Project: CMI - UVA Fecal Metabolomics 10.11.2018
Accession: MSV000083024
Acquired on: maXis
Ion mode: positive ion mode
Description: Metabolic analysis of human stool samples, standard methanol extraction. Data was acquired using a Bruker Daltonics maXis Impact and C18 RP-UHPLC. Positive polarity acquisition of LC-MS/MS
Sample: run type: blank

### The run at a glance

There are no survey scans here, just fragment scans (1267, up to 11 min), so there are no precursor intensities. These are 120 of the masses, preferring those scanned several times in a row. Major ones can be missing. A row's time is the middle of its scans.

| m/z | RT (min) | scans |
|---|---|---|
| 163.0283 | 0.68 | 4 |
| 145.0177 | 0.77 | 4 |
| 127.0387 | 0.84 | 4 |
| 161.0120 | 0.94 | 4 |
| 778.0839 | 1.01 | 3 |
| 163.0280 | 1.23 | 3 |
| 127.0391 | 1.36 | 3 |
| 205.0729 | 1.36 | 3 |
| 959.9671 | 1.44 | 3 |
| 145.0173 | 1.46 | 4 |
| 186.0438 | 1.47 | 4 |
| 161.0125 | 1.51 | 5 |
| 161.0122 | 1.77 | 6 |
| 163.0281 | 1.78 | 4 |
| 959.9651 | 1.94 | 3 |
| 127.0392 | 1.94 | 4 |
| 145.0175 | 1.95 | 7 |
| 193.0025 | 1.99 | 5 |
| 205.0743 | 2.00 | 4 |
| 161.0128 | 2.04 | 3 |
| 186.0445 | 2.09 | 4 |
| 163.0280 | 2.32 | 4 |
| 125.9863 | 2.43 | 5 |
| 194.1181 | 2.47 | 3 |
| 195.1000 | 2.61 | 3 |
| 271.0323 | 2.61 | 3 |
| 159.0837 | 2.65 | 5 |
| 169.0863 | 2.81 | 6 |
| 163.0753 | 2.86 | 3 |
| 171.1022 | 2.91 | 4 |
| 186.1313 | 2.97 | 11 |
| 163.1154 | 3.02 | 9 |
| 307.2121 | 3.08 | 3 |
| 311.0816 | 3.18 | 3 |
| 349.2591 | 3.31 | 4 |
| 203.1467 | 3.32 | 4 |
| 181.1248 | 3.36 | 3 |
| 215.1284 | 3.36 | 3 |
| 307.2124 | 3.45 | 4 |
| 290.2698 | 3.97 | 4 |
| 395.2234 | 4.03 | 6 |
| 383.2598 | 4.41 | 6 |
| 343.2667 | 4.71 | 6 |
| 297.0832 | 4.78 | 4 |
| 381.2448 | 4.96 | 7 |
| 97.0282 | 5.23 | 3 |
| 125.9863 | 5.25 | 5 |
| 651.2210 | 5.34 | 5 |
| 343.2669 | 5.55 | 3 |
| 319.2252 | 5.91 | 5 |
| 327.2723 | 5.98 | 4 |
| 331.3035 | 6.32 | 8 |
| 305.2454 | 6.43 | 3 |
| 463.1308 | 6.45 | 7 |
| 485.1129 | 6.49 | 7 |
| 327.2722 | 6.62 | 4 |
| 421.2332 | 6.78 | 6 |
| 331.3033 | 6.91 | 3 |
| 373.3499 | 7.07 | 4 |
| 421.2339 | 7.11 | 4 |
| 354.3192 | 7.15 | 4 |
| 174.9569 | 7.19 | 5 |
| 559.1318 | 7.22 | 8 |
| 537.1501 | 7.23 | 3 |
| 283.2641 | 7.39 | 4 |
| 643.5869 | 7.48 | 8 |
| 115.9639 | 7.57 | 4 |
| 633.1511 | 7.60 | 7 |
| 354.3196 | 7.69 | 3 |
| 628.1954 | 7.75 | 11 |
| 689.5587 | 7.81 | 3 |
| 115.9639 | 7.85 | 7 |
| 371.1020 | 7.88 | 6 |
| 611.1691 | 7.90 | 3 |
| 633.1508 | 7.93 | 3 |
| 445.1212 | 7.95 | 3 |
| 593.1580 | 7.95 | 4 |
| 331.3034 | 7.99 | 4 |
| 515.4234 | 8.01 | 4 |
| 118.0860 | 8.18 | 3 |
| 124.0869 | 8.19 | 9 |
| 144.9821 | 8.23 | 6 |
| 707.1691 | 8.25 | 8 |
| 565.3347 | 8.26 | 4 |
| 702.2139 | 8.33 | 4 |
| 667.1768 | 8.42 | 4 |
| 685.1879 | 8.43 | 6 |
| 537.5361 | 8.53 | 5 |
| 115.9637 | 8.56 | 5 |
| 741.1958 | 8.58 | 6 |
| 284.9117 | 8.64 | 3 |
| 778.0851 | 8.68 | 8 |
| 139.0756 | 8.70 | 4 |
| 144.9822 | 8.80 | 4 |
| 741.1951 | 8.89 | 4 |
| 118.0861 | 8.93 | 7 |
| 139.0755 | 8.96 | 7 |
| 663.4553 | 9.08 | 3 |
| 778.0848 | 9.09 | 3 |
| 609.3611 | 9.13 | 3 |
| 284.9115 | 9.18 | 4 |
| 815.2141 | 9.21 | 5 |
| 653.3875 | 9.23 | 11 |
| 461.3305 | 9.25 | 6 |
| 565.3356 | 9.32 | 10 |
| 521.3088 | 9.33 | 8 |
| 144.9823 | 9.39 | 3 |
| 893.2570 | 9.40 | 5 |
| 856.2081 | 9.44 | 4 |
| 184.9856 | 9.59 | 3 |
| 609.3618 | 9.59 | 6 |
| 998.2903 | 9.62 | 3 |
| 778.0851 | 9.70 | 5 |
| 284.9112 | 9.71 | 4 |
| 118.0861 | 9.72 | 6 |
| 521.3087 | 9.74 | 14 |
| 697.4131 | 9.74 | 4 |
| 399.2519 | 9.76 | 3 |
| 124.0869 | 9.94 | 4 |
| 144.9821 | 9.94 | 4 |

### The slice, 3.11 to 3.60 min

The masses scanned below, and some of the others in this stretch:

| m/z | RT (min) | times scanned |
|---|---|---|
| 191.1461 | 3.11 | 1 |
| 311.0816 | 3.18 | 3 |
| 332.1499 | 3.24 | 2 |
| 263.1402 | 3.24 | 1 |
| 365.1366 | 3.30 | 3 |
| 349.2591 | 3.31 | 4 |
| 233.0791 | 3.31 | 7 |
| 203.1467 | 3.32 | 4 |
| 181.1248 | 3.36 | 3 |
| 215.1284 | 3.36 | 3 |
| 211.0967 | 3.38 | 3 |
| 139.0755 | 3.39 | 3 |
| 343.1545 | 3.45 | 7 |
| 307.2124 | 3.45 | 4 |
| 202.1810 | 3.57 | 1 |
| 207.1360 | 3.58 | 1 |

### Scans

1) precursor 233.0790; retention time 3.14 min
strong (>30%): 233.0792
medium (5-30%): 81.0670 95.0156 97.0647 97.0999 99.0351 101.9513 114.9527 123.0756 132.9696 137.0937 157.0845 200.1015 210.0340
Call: Best ion formula, uncertain: C11H14NaO4+. This scan alone may not settle the call.

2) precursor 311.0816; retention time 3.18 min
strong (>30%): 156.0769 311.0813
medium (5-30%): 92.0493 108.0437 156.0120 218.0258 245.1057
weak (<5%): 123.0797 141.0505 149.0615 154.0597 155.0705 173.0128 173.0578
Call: Tentative: Sulfadimethoxine (C12H14N4O4S, [M+H]+), COc1cc(NS(=O)(=O)c2ccc(N)cc2)nc(OC)n1, or a close isomer. Could also be Sulfadoxine (COc1ncnc(NS(=O)(=O)c2ccc(N)cc2)c1OC). Compound class: Benzenoids > Benzene and substituted derivatives.
Fragment ions:
311.0813 = precursor
156.0769 = C6H10N3O2+ loss of C6H5NO2S
156.0120 = C6H6NO2S+ loss of C6H9N3O2
155.0705 = C8H11O3+ loss of C4H4N4OS
108.0437 = C6H6NO+
92.0493 = C6H6N+

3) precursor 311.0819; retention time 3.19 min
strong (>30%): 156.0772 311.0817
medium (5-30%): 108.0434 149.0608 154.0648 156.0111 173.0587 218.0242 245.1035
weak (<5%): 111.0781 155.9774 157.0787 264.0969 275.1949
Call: [M+H]+ of C12H14N4O4S, probably Sulfadimethoxine, COc1cc(NS(=O)(=O)c2ccc(N)cc2)nc(OC)n1. Confidence 0.75. Likely class: Benzene and substituted derivatives.
Ranked candidates for C12H14N4O4S [M+H]+:
Sulfadimethoxine, COc1cc(NS(=O)(=O)c2ccc(N)cc2)nc(OC)n1, p=75%
sulphamoprine, COc1cc(OC)nc(NS(=O)(=O)c2ccc(N)cc2)n1, p=17%
Sulfadoxine, COc1ncnc(NS(=O)(=O)c2ccc(N)cc2)c1OC, p=4%
other, p=4%
Fragment ions:
311.0817 = precursor
264.0969 = C12H14N3O4+ loss of HNS
245.1035 = C12H13N4O2+ loss of H2O2S
218.0242 = C6H8N3O4S+ (piece *S(=O)(=O)Nc1cc(OC)nc(OC)n1)
156.0772 = C6H10N3O2+ (piece *Nc1cc(OC)nc(OC)n1)
156.0111 = C6H6NO2S+ (piece *S(=O)(=O)c1ccc(N)cc1)
149.0608 = C9H9O2+ loss of C3H6N4O2S

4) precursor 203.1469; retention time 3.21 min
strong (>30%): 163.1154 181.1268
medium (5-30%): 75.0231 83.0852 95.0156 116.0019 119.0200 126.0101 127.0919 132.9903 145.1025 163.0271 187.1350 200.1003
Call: Low-mass fragments fit 83.0852 C6H11+. No formula scored well. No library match.

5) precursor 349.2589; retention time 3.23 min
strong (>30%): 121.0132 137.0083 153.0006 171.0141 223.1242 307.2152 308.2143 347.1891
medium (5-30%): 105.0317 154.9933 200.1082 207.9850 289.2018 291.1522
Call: No formula scored well. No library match.

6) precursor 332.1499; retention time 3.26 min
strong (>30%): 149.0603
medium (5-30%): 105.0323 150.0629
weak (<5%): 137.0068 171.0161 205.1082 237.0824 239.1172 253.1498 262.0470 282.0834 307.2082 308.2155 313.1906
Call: Composition C18H22NO5+; not identified further. This scan alone may not settle the call. Confidence 0.95.
Fragment ions:
149.0603 = C9H9O2+ loss of C9H13NO3

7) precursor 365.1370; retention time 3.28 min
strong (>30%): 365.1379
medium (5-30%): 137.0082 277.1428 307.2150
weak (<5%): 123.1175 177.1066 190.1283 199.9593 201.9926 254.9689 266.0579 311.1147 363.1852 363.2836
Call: Best ion formula, uncertain: C20H22NaO5+. This scan alone may not settle the call.

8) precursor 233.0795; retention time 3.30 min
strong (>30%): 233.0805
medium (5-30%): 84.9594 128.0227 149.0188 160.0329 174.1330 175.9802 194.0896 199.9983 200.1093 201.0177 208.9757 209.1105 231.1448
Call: Best ion formula, uncertain: C11H14NaO4+. This scan alone may not settle the call.

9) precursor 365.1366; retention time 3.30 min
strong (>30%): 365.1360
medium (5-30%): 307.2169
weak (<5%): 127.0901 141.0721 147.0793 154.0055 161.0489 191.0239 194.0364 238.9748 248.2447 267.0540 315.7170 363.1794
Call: Best ion formula, uncertain: C20H22NaO5+. This scan alone may not settle the call.

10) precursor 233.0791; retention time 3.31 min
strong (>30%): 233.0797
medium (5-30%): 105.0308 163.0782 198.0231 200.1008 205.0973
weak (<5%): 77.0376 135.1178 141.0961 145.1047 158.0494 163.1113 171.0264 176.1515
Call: Best ion formula, uncertain: C11H14NaO4+. This scan alone may not settle the call.

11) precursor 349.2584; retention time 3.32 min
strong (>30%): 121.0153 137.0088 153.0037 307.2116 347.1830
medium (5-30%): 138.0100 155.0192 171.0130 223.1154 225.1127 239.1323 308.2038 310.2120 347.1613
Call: Precursor loses C3H6 to 307.2116. No formula scored well. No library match.

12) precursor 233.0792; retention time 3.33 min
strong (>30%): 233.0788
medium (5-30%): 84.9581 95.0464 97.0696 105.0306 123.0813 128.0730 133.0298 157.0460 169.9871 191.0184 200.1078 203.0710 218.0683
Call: Ion C11H14NaO4+, likely [M+Na]+ of C11H14O4; structure open.

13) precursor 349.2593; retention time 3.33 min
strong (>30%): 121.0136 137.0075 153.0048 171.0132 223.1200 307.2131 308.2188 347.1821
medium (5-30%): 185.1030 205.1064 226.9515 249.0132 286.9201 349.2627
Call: Precursor loses C3H6 to 307.2131. No formula scored well. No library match.

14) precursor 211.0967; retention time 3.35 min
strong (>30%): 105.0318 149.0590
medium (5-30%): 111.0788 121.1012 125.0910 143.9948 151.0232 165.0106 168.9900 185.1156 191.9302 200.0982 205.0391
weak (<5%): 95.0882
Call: [M+H]+ of C11H14O4, probably 2-(2-Hydroxyethoxy)ethyl benzoate, O=C(OCCOCCO)c1ccccc1. Confidence 0.72.
Ranked candidates for C11H14O4 [M+H]+:
2-(2-Hydroxyethoxy)ethyl benzoate, O=C(OCCOCCO)c1ccccc1, p=72%
other, p=28%
Fragment ions:
149.0590 = C9H9O2+ (piece *CCOC(=O)c1ccccc1)
121.1012 = C9H13+ loss of C2H2O4

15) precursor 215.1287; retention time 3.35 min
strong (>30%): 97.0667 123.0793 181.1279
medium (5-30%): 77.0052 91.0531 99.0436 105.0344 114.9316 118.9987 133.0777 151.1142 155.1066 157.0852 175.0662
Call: Best ion formula, uncertain: C11H19O4+. Much of the strong signal is not assigned to this ion.

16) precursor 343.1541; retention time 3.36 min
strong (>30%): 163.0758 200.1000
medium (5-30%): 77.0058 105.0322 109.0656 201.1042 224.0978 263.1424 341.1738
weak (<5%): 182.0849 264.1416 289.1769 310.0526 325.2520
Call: Likely Di(propylene glycol) dibenzoate, CC(COCC(C)OC(=O)c1ccccc1)OC(=O)c1ccccc1 or a close isomer (C20H22O5, [M+H]+). Confidence 0.74.
Ranked candidates for C20H22O5 [M+H]+:
Di(propylene glycol) dibenzoate, CC(COCC(C)OC(=O)c1ccccc1)OC(=O)c1ccccc1, p=43%
2-(2-benzoyloxypropoxy)propyl benzoate, CC(COC(=O)c1ccccc1)OCC(C)OC(=O)c1ccccc1, p=7%
3-(3-benzoyloxypropoxy)propyl benzoate, O=C(OCCCOCCCOC(=O)c1ccccc1)c1ccccc1, p=6%
other, p=44%
Fragment ions:
263.1424 = C19H19O+ loss of CH4O4
163.0758 = C10H11O2+ loss of C10H12O3
109.0656 = C7H9O+

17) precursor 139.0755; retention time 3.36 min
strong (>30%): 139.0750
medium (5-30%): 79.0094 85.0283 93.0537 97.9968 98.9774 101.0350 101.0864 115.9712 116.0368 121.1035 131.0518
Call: Best ion formula, uncertain: C8H11O2+.

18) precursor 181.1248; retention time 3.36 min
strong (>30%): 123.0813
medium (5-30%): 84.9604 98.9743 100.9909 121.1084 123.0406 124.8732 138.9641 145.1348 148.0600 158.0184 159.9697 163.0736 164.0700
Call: Low-mass fragments fit 123.0813 C8H11O+. No formula scored well. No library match.

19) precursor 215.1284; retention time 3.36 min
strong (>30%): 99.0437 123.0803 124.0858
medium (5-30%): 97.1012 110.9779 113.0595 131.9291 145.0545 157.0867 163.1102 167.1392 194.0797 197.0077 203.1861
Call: Best ion formula, uncertain: C11H19O4+. Much of the strong signal is not assigned to this ion.

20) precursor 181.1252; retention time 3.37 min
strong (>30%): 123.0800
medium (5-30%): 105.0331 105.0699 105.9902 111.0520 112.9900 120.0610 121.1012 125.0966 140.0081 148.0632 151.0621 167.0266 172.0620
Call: No formula scored well. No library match.

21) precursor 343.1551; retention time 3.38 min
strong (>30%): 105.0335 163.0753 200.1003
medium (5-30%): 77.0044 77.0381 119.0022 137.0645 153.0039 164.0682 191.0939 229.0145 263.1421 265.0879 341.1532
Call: Likely Di(propylene glycol) dibenzoate, CC(COCC(C)OC(=O)c1ccccc1)OC(=O)c1ccccc1 or a close isomer (C20H22O5, [M+H]+). Confidence 0.74.
Ranked candidates for C20H22O5 [M+H]+:
Di(propylene glycol) dibenzoate, CC(COCC(C)OC(=O)c1ccccc1)OC(=O)c1ccccc1, p=43%
3-(3-benzoyloxypropoxy)propyl benzoate, O=C(OCCCOCCCOC(=O)c1ccccc1)c1ccccc1, p=12%
3-(2-benzoyloxypropoxy)propyl benzoate, CC(COCCCOC(=O)c1ccccc1)OC(=O)c1ccccc1, p=12%
2-(2-benzoyloxypropoxy)propyl benzoate, CC(COC(=O)c1ccccc1)OCC(C)OC(=O)c1ccccc1, p=8%
other, p=25%
Fragment ions:
265.0879 = C17H13O3+
263.1421 = C19H19O+ loss of CH4O4
163.0753 = C10H11O2+ loss of C10H12O3
105.0335 = C7H5O+
77.0381 = C6H5+

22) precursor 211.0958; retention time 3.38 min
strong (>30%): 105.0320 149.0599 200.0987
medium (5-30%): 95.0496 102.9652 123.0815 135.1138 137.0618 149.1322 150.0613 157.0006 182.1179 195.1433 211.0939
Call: Best ion formula, uncertain: C11H15O4+. This scan alone may not settle the call. Much of the strong signal is not assigned to this ion.

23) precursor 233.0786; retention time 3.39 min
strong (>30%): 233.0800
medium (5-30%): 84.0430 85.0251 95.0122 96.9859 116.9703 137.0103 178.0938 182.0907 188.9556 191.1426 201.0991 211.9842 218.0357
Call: Best ion formula, uncertain: C11H14NaO4+. This scan alone may not settle the call.

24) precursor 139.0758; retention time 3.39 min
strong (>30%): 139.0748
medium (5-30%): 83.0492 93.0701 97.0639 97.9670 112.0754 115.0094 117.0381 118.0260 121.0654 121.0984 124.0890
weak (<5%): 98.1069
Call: Ion C8H11O2+, likely [M+H]+ of C8H10O2; structure open.

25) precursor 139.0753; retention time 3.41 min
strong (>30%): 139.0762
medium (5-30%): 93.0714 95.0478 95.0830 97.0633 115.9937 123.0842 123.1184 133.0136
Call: Composition C8H11O2+; not identified further. This scan alone may not settle the call.

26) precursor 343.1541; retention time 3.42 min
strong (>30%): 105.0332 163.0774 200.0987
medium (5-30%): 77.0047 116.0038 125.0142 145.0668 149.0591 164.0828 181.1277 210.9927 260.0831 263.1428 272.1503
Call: Ion C20H23O5+, likely [M+H]+ of C20H22O5; structure open. Confidence 0.98.
Ranked candidates for C20H22O5 [M+H]+:
Di(propylene glycol) dibenzoate, CC(COCC(C)OC(=O)c1ccccc1)OC(=O)c1ccccc1, p=21%
2-(2-benzoyloxypropoxy)propyl benzoate, CC(COC(=O)c1ccccc1)OCC(C)OC(=O)c1ccccc1, p=19%
3-(3-benzoyloxypropoxy)propyl benzoate, O=C(OCCCOCCCOC(=O)c1ccccc1)c1ccccc1, p=8%
other, p=52%
Fragment ions:
263.1428 = C19H19O+ loss of CH4O4
149.0591 = C9H9O2+ loss of C11H14O3
105.0332 = C7H5O+

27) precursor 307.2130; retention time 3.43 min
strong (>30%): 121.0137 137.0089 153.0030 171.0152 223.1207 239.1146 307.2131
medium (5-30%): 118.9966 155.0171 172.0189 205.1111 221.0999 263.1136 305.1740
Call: No formula scored well. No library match.

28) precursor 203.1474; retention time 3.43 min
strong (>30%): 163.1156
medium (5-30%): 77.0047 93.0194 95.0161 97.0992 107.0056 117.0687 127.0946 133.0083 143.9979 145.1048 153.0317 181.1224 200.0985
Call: No formula scored well. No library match.

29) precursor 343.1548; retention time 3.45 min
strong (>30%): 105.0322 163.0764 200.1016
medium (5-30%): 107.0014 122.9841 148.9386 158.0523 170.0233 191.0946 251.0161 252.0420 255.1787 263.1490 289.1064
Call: Likely Di(propylene glycol) dibenzoate, CC(COCC(C)OC(=O)c1ccccc1)OC(=O)c1ccccc1 or a close isomer (C20H22O5, [M+H]+).

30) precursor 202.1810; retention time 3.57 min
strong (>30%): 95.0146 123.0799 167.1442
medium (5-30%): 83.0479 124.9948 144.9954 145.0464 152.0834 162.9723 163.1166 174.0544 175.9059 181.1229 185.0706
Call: Composition C11H24NO2+; not identified further. Much of the strong signal is not assigned to this ion.

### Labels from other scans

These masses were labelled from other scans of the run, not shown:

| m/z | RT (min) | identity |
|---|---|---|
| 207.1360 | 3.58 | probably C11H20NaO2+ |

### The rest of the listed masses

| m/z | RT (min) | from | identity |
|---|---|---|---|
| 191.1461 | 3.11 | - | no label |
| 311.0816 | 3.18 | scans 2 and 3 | likely Sulfadimethoxine, C12H14N4O4S [M+H]+, often an added standard |
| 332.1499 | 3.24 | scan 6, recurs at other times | probably C18H22NO5+ (perhaps background, or a peak's tail) |
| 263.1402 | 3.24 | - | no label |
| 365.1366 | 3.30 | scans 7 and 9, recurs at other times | tentatively C20H22NaO5+ (perhaps background, or a peak's tail) |
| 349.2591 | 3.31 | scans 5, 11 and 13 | no label |
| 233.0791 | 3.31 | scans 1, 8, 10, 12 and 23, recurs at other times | probably C11H14O4 [M+Na]+ (perhaps background, or a peak's tail) |
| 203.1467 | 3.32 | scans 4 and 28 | no label |
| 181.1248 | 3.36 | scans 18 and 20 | no label |
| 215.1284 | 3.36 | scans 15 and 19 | tentatively C11H19O4+ (the spectrum may be mixed) |
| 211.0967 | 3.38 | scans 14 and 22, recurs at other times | likely 2-(2-Hydroxyethoxy)ethyl benzoate, C11H14O4 [M+H]+, usually a lab contaminant (perhaps background, or a peak's tail) |
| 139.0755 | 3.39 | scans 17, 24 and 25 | probably C8H10O2 [M+H]+ |
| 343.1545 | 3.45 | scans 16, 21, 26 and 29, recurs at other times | likely Di(propylene glycol) dibenzoate or an isomer, C20H22O5 [M+H]+, usually a lab contaminant (perhaps background, or a peak's tail) |
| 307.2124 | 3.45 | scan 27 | no label |
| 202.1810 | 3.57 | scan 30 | probably C11H24NO2+ (the spectrum may be mixed) |